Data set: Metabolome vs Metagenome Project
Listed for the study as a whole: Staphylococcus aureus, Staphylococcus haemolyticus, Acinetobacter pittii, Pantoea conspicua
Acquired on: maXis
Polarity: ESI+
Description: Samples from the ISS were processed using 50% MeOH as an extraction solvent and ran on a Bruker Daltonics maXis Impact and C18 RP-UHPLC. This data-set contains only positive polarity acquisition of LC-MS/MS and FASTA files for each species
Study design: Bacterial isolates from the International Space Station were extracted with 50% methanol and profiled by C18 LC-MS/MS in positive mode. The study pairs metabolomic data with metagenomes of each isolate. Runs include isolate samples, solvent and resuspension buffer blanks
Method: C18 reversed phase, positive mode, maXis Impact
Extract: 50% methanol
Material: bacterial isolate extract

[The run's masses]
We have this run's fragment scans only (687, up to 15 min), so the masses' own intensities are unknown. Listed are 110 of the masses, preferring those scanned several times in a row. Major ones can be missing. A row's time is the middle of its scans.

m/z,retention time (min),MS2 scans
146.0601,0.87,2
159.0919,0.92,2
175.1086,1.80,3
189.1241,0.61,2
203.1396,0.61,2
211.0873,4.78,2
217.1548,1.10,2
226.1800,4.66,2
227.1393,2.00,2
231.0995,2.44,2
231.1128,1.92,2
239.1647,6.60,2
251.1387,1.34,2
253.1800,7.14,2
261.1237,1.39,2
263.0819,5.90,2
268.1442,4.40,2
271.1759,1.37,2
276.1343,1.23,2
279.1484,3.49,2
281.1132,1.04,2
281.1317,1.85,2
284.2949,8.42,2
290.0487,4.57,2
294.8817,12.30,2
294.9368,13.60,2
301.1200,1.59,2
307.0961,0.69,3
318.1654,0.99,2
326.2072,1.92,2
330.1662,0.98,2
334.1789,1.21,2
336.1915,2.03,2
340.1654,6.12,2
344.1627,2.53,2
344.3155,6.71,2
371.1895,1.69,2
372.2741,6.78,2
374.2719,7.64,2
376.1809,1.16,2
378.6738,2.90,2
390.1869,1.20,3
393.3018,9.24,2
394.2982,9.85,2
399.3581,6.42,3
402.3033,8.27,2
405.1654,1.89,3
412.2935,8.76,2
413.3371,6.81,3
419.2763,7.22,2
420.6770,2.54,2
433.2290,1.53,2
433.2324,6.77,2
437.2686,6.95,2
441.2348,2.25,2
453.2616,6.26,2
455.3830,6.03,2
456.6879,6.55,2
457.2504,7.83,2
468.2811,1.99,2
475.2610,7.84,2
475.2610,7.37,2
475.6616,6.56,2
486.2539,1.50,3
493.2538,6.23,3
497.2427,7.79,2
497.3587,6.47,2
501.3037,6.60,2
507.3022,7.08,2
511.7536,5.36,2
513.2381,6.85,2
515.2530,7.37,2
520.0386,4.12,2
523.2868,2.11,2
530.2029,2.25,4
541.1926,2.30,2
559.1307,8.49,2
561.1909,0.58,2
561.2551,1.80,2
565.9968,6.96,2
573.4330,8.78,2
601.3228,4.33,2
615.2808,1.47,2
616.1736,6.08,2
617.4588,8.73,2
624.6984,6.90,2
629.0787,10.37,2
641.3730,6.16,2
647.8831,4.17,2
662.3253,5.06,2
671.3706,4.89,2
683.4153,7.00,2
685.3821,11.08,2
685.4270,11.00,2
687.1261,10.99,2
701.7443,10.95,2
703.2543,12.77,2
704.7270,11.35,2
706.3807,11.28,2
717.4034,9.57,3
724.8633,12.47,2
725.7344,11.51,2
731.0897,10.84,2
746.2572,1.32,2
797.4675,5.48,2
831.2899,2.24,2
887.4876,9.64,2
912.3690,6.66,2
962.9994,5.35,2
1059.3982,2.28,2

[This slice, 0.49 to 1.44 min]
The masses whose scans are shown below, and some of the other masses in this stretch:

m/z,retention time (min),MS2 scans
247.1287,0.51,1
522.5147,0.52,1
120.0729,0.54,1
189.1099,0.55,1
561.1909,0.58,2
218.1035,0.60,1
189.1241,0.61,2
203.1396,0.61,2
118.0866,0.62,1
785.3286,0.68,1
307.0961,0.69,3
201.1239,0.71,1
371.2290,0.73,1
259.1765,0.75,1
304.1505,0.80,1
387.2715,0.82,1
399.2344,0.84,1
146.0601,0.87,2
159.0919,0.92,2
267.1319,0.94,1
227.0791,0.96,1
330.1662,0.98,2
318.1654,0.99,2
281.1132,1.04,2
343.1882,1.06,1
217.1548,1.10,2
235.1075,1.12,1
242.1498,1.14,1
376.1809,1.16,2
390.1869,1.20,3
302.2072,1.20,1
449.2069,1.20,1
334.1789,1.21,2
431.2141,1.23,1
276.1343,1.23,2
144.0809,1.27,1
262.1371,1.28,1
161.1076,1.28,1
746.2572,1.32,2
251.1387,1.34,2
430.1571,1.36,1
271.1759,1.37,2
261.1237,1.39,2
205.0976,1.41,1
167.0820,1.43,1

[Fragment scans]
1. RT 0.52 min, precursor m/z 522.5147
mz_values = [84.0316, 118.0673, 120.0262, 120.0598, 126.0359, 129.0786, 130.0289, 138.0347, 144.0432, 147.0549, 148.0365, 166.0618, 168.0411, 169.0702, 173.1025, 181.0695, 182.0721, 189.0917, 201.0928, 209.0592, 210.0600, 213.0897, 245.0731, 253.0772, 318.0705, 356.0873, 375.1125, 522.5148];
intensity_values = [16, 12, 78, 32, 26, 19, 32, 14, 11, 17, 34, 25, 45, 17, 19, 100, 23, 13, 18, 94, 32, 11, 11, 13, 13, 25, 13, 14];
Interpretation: By mass alone: 173.1025 C6H13N4O2+.

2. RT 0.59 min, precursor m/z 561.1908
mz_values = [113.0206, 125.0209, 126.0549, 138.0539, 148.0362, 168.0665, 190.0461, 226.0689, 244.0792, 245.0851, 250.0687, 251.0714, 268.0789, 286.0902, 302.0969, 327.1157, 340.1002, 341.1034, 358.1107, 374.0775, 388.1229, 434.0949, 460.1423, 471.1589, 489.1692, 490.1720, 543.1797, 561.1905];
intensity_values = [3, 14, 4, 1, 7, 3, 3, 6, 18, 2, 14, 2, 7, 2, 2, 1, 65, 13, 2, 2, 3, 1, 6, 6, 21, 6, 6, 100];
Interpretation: C21H34N2NaO14+; most likely C21H34N2O14 as [M+Na]+. No structure assigned.
Peak formulas, by exact mass: 113.0206: C3H6NaO3+; 125.0209: C4H6NaO3+; 126.0549: C6H8NO2+; 148.0362: C6H7NNaO2+; 190.0461: C8H9NNaO3+; 226.0689: C8H13NNaO5+; 244.0792: C8H15NNaO6+; 250.0687: C10H13NNaO5+; 268.0789: C10H15NNaO6+; 543.1797: C21H32N2NaO13+ (loss of H2O); 561.1905: C21H34N2NaO14+ precursor
Ranked candidates for C21H34N2O14 [M+Na]+: CC(=O)NC1C(O)OC(CO)C(OC2OC(COC(C)=O)C(O)C(OC(C)C(=O)O)C2NC(C)=O)C1O (in silico), p=13%; (NAG)(DAM)-None, CC(=O)NC1C(OC2C(COC(C)=O)OC(O)C(NC(C)=O)C2OC(C)C(=O)O)OC(CO)C(O)C1O, p=12%; (DAG)(NAM)-None, CC(=O)NC1C(OC2C(CO)OC(O)C(NC(C)=O)C2OC(C)C(=O)O)OC(COC(C)=O)C(O)C1O, p=4%; other, p=71%

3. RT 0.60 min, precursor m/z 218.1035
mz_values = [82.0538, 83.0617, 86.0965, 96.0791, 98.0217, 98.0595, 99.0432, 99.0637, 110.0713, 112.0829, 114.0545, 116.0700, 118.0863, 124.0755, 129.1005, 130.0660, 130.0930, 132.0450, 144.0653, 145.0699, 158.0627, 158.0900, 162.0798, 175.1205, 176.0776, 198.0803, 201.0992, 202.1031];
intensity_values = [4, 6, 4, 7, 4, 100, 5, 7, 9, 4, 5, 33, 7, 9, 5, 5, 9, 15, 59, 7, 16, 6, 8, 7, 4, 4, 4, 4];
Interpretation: Best ion formula, uncertain: C9H16NO5+. Likely class: Carboxylic acids and derivatives.
Peak formulas, by exact mass: 98.0595: C5H8NO+; 99.0432: C5H7O2+; 114.0545: C5H8NO2+; 116.0700: C5H10NO2+; 118.0863: C5H12NO2+; 124.0755: C7H10NO+ (loss of C2H6O4); 132.0450: C8H6NO+; 144.0653: C6H10NO3+ (loss of C3H6O2)
Ranked candidates for C9H15NO5 [M+H]+: 2-(propanoylamino)hexanedioic acid, CCC(=O)NC(CCCC(=O)O)C(=O)O (in silico), p=11%; other, p=89%

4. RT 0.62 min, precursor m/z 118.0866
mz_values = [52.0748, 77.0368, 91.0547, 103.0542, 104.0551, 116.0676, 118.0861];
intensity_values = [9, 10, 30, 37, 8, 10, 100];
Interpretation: Ion formula C5H12NO2+; adduct and structure open.

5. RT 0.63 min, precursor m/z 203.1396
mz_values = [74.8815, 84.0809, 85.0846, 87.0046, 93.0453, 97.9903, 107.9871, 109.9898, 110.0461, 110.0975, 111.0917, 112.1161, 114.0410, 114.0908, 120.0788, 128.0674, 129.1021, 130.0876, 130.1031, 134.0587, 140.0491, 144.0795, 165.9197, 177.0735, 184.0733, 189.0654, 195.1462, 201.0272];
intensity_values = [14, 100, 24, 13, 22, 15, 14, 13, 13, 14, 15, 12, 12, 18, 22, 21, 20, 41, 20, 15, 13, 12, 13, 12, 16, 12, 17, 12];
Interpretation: Best ion formula, uncertain: C9H19N2O3+. Some main peaks are unassigned, so the spectrum may be mixed.

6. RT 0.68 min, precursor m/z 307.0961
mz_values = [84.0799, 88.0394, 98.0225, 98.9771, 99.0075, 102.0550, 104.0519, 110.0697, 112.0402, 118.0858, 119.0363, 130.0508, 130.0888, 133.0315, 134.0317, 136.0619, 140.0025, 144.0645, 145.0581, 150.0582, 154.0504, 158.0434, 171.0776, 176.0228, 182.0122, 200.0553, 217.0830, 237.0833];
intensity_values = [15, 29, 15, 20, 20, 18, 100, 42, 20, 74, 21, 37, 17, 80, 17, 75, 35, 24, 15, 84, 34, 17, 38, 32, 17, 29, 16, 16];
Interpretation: C11H19N2O6S+; most likely C11H18N2O6S as [M+H]+. No structure assigned. Likely class: Carboxylic acids and derivatives.
Peak formulas, by exact mass: 84.0799: C5H10N+; 88.0394: C3H6NO2+; 98.9771: C3HNOS+•; 99.0075: C4H3O3+; 102.0550: C4H8NO2+; 104.0519: C4H10NS+; 112.0402: C5H6NO2+; 118.0858: C5H12NO2+; 119.0363: C7H5NO+•; 133.0315: C5H9O2S+; 144.0645: C6H10NO3+; 150.0582: C5H12NO2S+; 154.0504: C7H8NO3+; 182.0122: C4H8NO5S+; 200.0553: C8H10NO5+
Ranked candidates for C11H18N2O6S [M+H]+: CSCCC(NC(=O)C(CC(=O)O)NC(C)=O)C(=O)O, p=13%; CSCCC(NC(=O)CC(NC(C)=O)C(=O)O)C(=O)O (in silico), p=11%; other, p=76%

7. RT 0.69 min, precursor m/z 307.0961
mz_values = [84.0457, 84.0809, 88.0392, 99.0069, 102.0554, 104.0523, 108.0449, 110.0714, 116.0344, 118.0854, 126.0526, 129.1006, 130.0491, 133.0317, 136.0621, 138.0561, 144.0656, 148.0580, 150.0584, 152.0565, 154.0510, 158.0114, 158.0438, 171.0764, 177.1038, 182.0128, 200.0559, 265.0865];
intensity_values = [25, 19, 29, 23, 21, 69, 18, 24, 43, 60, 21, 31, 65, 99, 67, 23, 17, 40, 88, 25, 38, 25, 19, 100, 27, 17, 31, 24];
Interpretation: C11H19N2O6S+; most likely C11H18N2O6S as [M+H]+. No structure assigned. Likely class: Carboxylic acids and derivatives.
Peak formulas, by exact mass: 84.0809: C5H10N+; 88.0392: C3H6NO2+; 99.0069: C4H3O3+; 102.0554: C4H8NO2+; 104.0523: C4H10NS+; 108.0449: C6H6NO+; 116.0344: C4H6NO3+; 118.0854: C5H12NO2+; 130.0491: C5H8NO3+; 133.0317: C5H9O2S+; 136.0621: C7H8N2O+•; 144.0656: C6H10NO3+; 150.0584: C5H12NO2S+; 158.0114: C2H8NO5S+; 158.0438: C6H8NO4+; 171.0764: C7H11N2O3+; 200.0559: C8H10NO5+; 265.0865: C9H17N2O5S+ (loss of C2H2O)
Ranked candidates for C11H18N2O6S [M+H]+: CSCCC(NC(=O)C(CC(=O)O)NC(C)=O)C(=O)O, p=13%; CSCCC(NC(=O)CC(NC(C)=O)C(=O)O)C(=O)O (in silico), p=11%; other, p=76%

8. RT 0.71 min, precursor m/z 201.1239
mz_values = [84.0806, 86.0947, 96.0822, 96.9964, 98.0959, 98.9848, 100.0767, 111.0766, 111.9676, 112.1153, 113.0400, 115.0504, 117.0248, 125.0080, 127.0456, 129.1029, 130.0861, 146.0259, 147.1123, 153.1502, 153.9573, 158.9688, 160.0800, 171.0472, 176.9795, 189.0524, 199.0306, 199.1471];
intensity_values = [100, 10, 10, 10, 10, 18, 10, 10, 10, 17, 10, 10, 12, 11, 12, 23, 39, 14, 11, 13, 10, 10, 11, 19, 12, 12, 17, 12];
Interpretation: C9H17N2O3+; most likely C9H16N2O3 as [M+H]+. No structure assigned. Some main peaks are unassigned, so the spectrum may be mixed.

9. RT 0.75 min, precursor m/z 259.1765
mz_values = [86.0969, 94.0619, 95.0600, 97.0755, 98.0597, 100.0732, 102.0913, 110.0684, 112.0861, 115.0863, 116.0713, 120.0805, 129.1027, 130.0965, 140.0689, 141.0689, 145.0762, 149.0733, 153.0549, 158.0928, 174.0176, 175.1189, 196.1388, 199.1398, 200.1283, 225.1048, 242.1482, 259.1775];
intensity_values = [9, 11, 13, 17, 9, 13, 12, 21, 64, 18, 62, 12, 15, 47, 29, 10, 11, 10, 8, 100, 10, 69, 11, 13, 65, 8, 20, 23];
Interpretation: C11H23N4O3+; most likely C11H22N4O3 as [M+H]+. No structure assigned.
Peak formulas, by exact mass: 86.0969: C5H12N+; 95.0600: C5H7N2+; 97.0755: C5H9N2+; 98.0597: C5H8NO+; 102.0913: C5H12NO+; 112.0861: C5H10N3+; 115.0863: C5H11N2O+; 116.0713: C5H10NO2+; 120.0805: C8H10N+; 129.1027: C6H13N2O+; 130.0965: C5H12N3O+; 140.0689: C5H8N4O+•; 145.0762: C9H9N2+; 158.0928: C6H12N3O2+; 175.1189: C6H15N4O2+ (loss of C5H8O); 200.1283: C10H18NO3+ (loss of CH5N3); 242.1482: C11H20N3O3+ (loss of NH3); 259.1775: C11H23N4O3+ precursor
Ranked candidates for C11H22N4O3 [M+H]+: Arg-C5:0, CCCCC(=O)NC(CCCNC(=N)N)C(=O)O (in silico), p=12%; CC(C)CC(=O)NC(CCCNC(=N)N)C(=O)O (in silico), p=6%; other, p=82%

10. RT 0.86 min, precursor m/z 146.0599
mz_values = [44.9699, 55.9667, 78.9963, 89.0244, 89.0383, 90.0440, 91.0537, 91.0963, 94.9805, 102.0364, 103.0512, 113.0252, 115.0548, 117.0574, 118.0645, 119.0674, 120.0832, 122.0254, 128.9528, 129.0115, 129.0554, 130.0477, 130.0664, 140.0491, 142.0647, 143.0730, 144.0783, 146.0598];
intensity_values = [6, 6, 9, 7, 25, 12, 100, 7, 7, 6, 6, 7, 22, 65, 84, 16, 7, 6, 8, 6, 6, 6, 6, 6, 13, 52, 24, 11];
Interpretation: Ion formula C9H8NO+; adduct and structure open. Likely class: Indoles and derivatives.
Peak formulas, by exact mass: 89.0383: C7H5+ (loss of C2H3NO); 91.0537: C7H7+ (loss of C2HNO); 117.0574: C8H7N+•; 118.0645: C8H8N+ (loss of CO); 146.0598: C9H8NO+ precursor

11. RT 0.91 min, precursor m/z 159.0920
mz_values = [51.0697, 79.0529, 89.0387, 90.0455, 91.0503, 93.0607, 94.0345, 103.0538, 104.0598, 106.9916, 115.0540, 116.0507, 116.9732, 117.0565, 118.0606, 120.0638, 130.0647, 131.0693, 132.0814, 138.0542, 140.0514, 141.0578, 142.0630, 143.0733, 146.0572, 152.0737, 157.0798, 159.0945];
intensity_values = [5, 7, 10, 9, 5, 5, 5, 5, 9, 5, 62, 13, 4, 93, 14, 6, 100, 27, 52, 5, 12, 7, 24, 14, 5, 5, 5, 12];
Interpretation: C10H11N2+; most likely C10H10N2 as [M+H]+. No structure assigned. Likely class: Indoles and derivatives.
Peak formulas, by exact mass: 89.0387: C7H5+ (loss of C3H6N2); 103.0538: C8H7+ (loss of C2H4N2); 115.0540: C9H7+ (loss of CH4N2); 117.0565: C8H7N+•; 130.0647: C9H8N+ (loss of CH3N); 132.0814: C9H10N+ (loss of HCN); 143.0733: C10H9N+•
Ranked candidates for C10H10N2 [M+H]+: 1,2,3,4-tetrahydropyrrolo[2,3-b]indole, c1ccc2c3c([nH]c2c1)NCC3, p=39%; 3-(aziridin-2-yl)-1H-indole, c1ccc2c(C3CN3)c[nH]c2c1, p=10%; 2-(1H-indol-3-yl)ethanimine, N=CCc1c[nH]c2ccccc12, p=6%; other, p=45%

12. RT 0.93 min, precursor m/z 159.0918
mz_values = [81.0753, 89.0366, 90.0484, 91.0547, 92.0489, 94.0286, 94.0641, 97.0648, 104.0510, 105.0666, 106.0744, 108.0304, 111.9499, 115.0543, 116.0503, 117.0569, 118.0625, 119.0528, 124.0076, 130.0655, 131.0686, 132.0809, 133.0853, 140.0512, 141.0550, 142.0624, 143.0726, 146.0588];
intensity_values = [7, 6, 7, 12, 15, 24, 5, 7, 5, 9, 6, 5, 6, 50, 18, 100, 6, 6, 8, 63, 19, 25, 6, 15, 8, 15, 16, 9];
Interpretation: C10H11N2+; most likely C10H10N2 as [M+H]+. No structure assigned. Likely class: Indoles and derivatives.
Peak formulas, by exact mass: 91.0547: C7H7+ (loss of C3H4N2); 92.0489: C6H6N+ (loss of C4H5N); 94.0641: C6H8N+ (loss of C4H3N); 115.0543: C9H7+ (loss of CH4N2); 116.0503: C8H6N+ (loss of C2H5N); 117.0569: C8H7N+•; 130.0655: C9H8N+ (loss of CH3N); 132.0809: C9H10N+ (loss of HCN); 143.0726: C10H9N+•
Ranked candidates for C10H10N2 [M+H]+: 1,2,3,4-tetrahydropyrrolo[2,3-b]indole, c1ccc2c3c([nH]c2c1)NCC3, p=39%; 3-(aziridin-2-yl)-1H-indole, c1ccc2c(C3CN3)c[nH]c2c1, p=10%; 2-(1H-indol-3-yl)ethanimine, N=CCc1c[nH]c2ccccc12, p=6%; other, p=45%

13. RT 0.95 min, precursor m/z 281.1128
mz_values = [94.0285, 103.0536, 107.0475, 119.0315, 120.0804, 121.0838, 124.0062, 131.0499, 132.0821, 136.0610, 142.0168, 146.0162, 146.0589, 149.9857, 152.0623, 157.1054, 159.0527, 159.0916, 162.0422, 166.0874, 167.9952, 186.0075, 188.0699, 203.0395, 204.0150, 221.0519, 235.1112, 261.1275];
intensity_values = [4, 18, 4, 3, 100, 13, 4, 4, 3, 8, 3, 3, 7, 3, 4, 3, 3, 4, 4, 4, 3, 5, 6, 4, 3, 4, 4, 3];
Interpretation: C13H17N2O5+; most likely C13H16N2O5 as [M+H]+. No structure assigned.
Peak formulas, by exact mass: 103.0536: C8H7+; 120.0804: C8H10N+; 136.0610: C4H10NO4+; 146.0589: C9H8NO+; 188.0699: C11H10NO2+ (loss of C2H7NO3)
Ranked candidates for C13H16N2O5 [M+H]+: beta-aspartyl-phenylalanine, NC(CC(=O)NC(Cc1ccccc1)C(=O)O)C(=O)O, p=54%; Asp-Phe, NC(CC(=O)O)C(=O)NC(Cc1ccccc1)C(=O)O, p=6%; other, p=40%

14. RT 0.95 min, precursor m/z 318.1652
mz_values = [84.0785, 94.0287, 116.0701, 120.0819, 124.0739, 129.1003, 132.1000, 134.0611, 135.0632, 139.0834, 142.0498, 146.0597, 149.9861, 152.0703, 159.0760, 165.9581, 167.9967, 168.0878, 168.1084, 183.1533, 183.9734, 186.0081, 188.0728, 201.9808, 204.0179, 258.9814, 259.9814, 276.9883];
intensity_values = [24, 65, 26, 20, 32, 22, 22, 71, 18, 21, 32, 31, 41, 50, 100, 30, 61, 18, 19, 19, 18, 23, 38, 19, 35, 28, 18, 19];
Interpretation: Best ion formula, uncertain: C13H24N3O6+. A better scan would help confirm this.

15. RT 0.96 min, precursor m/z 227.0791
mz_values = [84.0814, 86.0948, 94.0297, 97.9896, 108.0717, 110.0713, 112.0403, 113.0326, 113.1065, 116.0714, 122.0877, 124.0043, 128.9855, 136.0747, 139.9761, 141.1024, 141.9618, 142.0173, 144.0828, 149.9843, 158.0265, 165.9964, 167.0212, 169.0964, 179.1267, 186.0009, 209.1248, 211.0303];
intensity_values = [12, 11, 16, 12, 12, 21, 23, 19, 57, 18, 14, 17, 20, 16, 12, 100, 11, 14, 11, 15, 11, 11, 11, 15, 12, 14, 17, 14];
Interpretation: By mass alone: 116.0714 C5H10NO2+, 113.1065 C6H13N2+, 84.0814 C5H10N+.

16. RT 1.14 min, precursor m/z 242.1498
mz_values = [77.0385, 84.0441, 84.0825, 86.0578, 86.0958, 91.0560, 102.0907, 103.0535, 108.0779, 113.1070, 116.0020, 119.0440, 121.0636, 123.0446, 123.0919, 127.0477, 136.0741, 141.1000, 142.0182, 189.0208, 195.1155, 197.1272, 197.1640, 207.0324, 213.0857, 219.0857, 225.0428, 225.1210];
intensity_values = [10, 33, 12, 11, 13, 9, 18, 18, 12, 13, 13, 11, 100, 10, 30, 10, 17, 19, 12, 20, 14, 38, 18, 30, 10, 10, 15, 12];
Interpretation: Best ion formula, uncertain: C11H20N3O3+.
Peak formulas, by exact mass: 77.0385: C6H5+; 84.0441: C4H6NO+; 86.0958: C5H12N+; 102.0907: C5H12NO+; 103.0535: C8H7+; 113.1070: C6H13N2+; 119.0440: C3H7N2O3+; 121.0636: C6H7N3+•; 123.0446: C7H7O2+; 123.0919: C7H11N2+; 197.1272: C10H17N2O2+ (loss of CH3NO)

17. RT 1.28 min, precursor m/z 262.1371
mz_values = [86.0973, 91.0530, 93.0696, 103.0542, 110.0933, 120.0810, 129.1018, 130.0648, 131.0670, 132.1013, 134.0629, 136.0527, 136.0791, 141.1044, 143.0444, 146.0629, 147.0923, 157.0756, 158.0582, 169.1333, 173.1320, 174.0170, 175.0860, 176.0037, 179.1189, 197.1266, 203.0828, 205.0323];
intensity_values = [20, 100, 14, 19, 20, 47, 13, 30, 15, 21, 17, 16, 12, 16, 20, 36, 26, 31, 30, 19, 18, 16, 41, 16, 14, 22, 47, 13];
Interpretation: By mass alone: 173.1320 C13H17+, 157.0756 C10H9N2+, 143.0444 C5H7N2O3+, 130.0648 C9H8N+, 120.0810 C8H10N+, 103.0542 C8H7+, 93.0696 C7H9+.

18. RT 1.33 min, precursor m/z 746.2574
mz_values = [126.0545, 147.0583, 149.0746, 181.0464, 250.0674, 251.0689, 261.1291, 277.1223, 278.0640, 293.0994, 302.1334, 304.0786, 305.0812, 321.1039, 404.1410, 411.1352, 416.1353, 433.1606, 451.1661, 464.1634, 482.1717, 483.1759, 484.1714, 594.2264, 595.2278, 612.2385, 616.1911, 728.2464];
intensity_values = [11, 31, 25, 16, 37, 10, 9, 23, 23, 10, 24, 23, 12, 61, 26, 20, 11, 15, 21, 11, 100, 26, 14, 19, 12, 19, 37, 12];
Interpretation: Formula C28H48N3O16PS ([M+H]+), rings plus double bonds: 7. No structure assigned.
Peak formulas, by exact mass: 126.0545: C6H8NO2+; 147.0583: C5H11N2OS+; 149.0746: C5H13N2OS+; 181.0464: C4H9N2O6+; 433.1606: C19H30O9P+; 728.2464: C28H47N3O15PS+ (loss of H2O)

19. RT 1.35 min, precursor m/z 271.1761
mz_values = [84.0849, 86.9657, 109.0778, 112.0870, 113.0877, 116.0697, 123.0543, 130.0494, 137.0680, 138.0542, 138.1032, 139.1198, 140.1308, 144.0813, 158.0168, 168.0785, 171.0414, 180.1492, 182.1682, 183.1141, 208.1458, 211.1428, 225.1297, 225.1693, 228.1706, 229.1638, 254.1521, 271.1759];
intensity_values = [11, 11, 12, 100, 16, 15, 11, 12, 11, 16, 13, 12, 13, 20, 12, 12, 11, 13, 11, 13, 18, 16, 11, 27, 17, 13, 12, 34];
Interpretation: Formula C12H22N4O3 ([M+H]+), rings plus double bonds: 4. No structure assigned.
Peak formulas, by exact mass: 112.0870: C5H10N3+; 116.0697: C5H10NO2+; 123.0543: C6H7N2O+; 130.0494: C5H8NO3+; 138.0542: C7H8NO2+; 138.1032: C7H12N3+; 144.0813: C10H10N+; 168.0785: C9H12O3+•; 180.1492: C10H18N3+ (loss of C2H5NO3); 211.1428: C11H19N2O2+ (loss of CH4N2O); 225.1693: C11H21N4O+ (loss of CH2O2); 228.1706: C11H22N3O2+ (loss of HNCO); 271.1759: C12H23N4O3+ precursor

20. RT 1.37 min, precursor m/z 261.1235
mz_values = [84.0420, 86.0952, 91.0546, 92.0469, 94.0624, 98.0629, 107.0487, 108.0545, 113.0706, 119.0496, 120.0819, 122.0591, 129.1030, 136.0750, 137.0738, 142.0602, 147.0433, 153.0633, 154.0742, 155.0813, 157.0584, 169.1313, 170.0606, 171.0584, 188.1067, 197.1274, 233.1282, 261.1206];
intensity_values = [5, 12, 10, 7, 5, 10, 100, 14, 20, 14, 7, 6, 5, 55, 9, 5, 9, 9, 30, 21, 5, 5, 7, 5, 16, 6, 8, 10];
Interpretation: Formula C14H16N2O3, ion [M+H]+. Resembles cyclo(tyrosyl-prolyl) (C1(=O)C(Cc2ccc(O)cc2)N=C(O)C2CCCN12) but not peak for peak; possibly an isomer.
Peak formulas, by exact mass: 91.0546: C7H7+; 107.0487: C7H7O+; 113.0706: C5H9N2O+; 119.0496: C8H7O+; 136.0750: C8H10NO+; 147.0433: C9H7O2+; 154.0742: C7H10N2O2+•; 155.0813: C7H11N2O2+; 188.1067: C12H14NO+ (loss of C2H3NO2); 233.1282: C13H17N2O2+ (loss of CO); 261.1206: C14H17N2O3+ precursor

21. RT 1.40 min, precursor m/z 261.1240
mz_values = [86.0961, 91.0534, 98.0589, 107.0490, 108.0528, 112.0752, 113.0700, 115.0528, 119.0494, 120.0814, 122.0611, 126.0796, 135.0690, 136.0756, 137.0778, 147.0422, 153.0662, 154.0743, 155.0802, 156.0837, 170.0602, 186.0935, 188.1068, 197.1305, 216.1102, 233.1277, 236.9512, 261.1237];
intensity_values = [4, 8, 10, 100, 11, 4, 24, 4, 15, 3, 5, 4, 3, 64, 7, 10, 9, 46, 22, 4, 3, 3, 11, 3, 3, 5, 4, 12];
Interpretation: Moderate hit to cyclo(tyrosyl-prolyl), O=C1C(Cc2ccc(O)cc2)N=C(O)C2CCCN12; C14H16N2O3 as [M+H]+. The formula is firmer than the structure. Class: Organic acids and derivatives / Carboxylic acids and derivatives.
Peak formulas, by exact mass: 91.0534: C7H7+; 98.0589: C5H8NO+; 107.0490: C7H7O+; 113.0700: C5H9N2O+; 119.0494: C8H7O+; 136.0756: C8H10NO+; 153.0662: C7H9N2O2+; 154.0743: C7H10N2O2+•; 188.1068: C12H14NO+ (loss of C2H3NO2); 233.1277: C13H17N2O2+ (loss of CO); 261.1237: C14H17N2O3+ precursor

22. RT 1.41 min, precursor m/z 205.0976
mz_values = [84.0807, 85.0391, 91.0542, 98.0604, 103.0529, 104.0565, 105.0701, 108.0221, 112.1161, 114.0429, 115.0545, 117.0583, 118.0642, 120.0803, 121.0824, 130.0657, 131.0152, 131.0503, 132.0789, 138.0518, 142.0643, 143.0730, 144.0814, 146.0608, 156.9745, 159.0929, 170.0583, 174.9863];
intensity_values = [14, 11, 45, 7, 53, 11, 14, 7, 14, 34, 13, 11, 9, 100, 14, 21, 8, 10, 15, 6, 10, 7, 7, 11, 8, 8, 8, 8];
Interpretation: Ion formula C11H13N2O2+; adduct and structure open. Likely class: Carboxylic acids and derivatives.
Peak formulas, by exact mass: 84.0807: C5H10N+; 85.0391: C3H5N2O+; 91.0542: C7H7+; 98.0604: C5H8NO+; 105.0701: C8H9+; 115.0545: C9H7+ (loss of C2H6N2O2); 118.0642: C8H8N+ (loss of C3H5NO2); 120.0803: C8H10N+ (loss of C3H3NO2); 130.0657: C9H8N+ (loss of C2H5NO2); 142.0643: C10H8N+ (loss of CH5NO2); 144.0814: C10H10N+ (loss of CH3NO2); 146.0608: C9H8NO+ (loss of C2H5NO)

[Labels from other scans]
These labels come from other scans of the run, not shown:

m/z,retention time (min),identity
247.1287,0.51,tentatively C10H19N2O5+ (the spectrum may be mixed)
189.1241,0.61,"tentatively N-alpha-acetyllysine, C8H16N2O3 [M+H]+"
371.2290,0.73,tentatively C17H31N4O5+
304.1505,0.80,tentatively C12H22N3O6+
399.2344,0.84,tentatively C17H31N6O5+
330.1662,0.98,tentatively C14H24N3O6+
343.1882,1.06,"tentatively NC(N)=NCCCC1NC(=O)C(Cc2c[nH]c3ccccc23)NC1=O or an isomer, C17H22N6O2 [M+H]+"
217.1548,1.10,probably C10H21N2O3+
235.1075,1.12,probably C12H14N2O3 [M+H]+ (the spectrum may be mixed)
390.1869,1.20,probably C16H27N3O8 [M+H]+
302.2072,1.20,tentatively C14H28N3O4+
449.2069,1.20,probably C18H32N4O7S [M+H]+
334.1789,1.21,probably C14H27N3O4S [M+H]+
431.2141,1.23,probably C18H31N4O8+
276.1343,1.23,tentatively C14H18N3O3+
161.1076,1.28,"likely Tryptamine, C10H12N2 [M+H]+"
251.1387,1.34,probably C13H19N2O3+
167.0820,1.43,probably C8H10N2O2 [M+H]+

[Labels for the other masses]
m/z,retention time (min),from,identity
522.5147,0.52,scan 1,unlabelled
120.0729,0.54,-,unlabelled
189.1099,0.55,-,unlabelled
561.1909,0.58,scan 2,probably C21H34N2O14 [M+Na]+
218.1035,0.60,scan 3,tentatively C9H16NO5+
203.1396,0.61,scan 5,tentatively C9H19N2O3+ (the spectrum may be mixed)
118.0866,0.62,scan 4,probably C5H12NO2+
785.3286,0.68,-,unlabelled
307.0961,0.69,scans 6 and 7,probably C11H18N2O6S [M+H]+
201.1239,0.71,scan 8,probably C9H16N2O3 [M+H]+ (the spectrum may be mixed)
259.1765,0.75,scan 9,probably C11H22N4O3 [M+H]+
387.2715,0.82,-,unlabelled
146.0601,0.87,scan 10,C9H8NO+
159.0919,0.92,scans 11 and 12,probably C10H10N2 [M+H]+
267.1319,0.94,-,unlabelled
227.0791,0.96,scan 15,unlabelled
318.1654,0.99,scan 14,tentatively C13H24N3O6+
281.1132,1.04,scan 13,probably C13H16N2O5 [M+H]+
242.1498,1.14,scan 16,tentatively C11H20N3O3+
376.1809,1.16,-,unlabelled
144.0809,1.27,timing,probably [M+H-NH3]+ of the molecule that gives 161.1076 (likely Tryptamine)
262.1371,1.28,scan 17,unlabelled
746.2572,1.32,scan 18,probably C28H48N3O16PS [M+H]+
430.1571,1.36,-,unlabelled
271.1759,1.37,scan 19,probably C12H22N4O3 [M+H]+
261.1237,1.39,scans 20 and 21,"tentatively cyclo(tyrosyl-prolyl) or an isomer, C14H16N2O3 [M+H]+"
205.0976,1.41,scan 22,C11H13N2O2+

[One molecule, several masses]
- At 1.28 min, 2 masses probably come from one molecule, likely Tryptamine (C10H12N2): 161.1076 [M+H]+ and 144.0809 [M+H-NH3]+.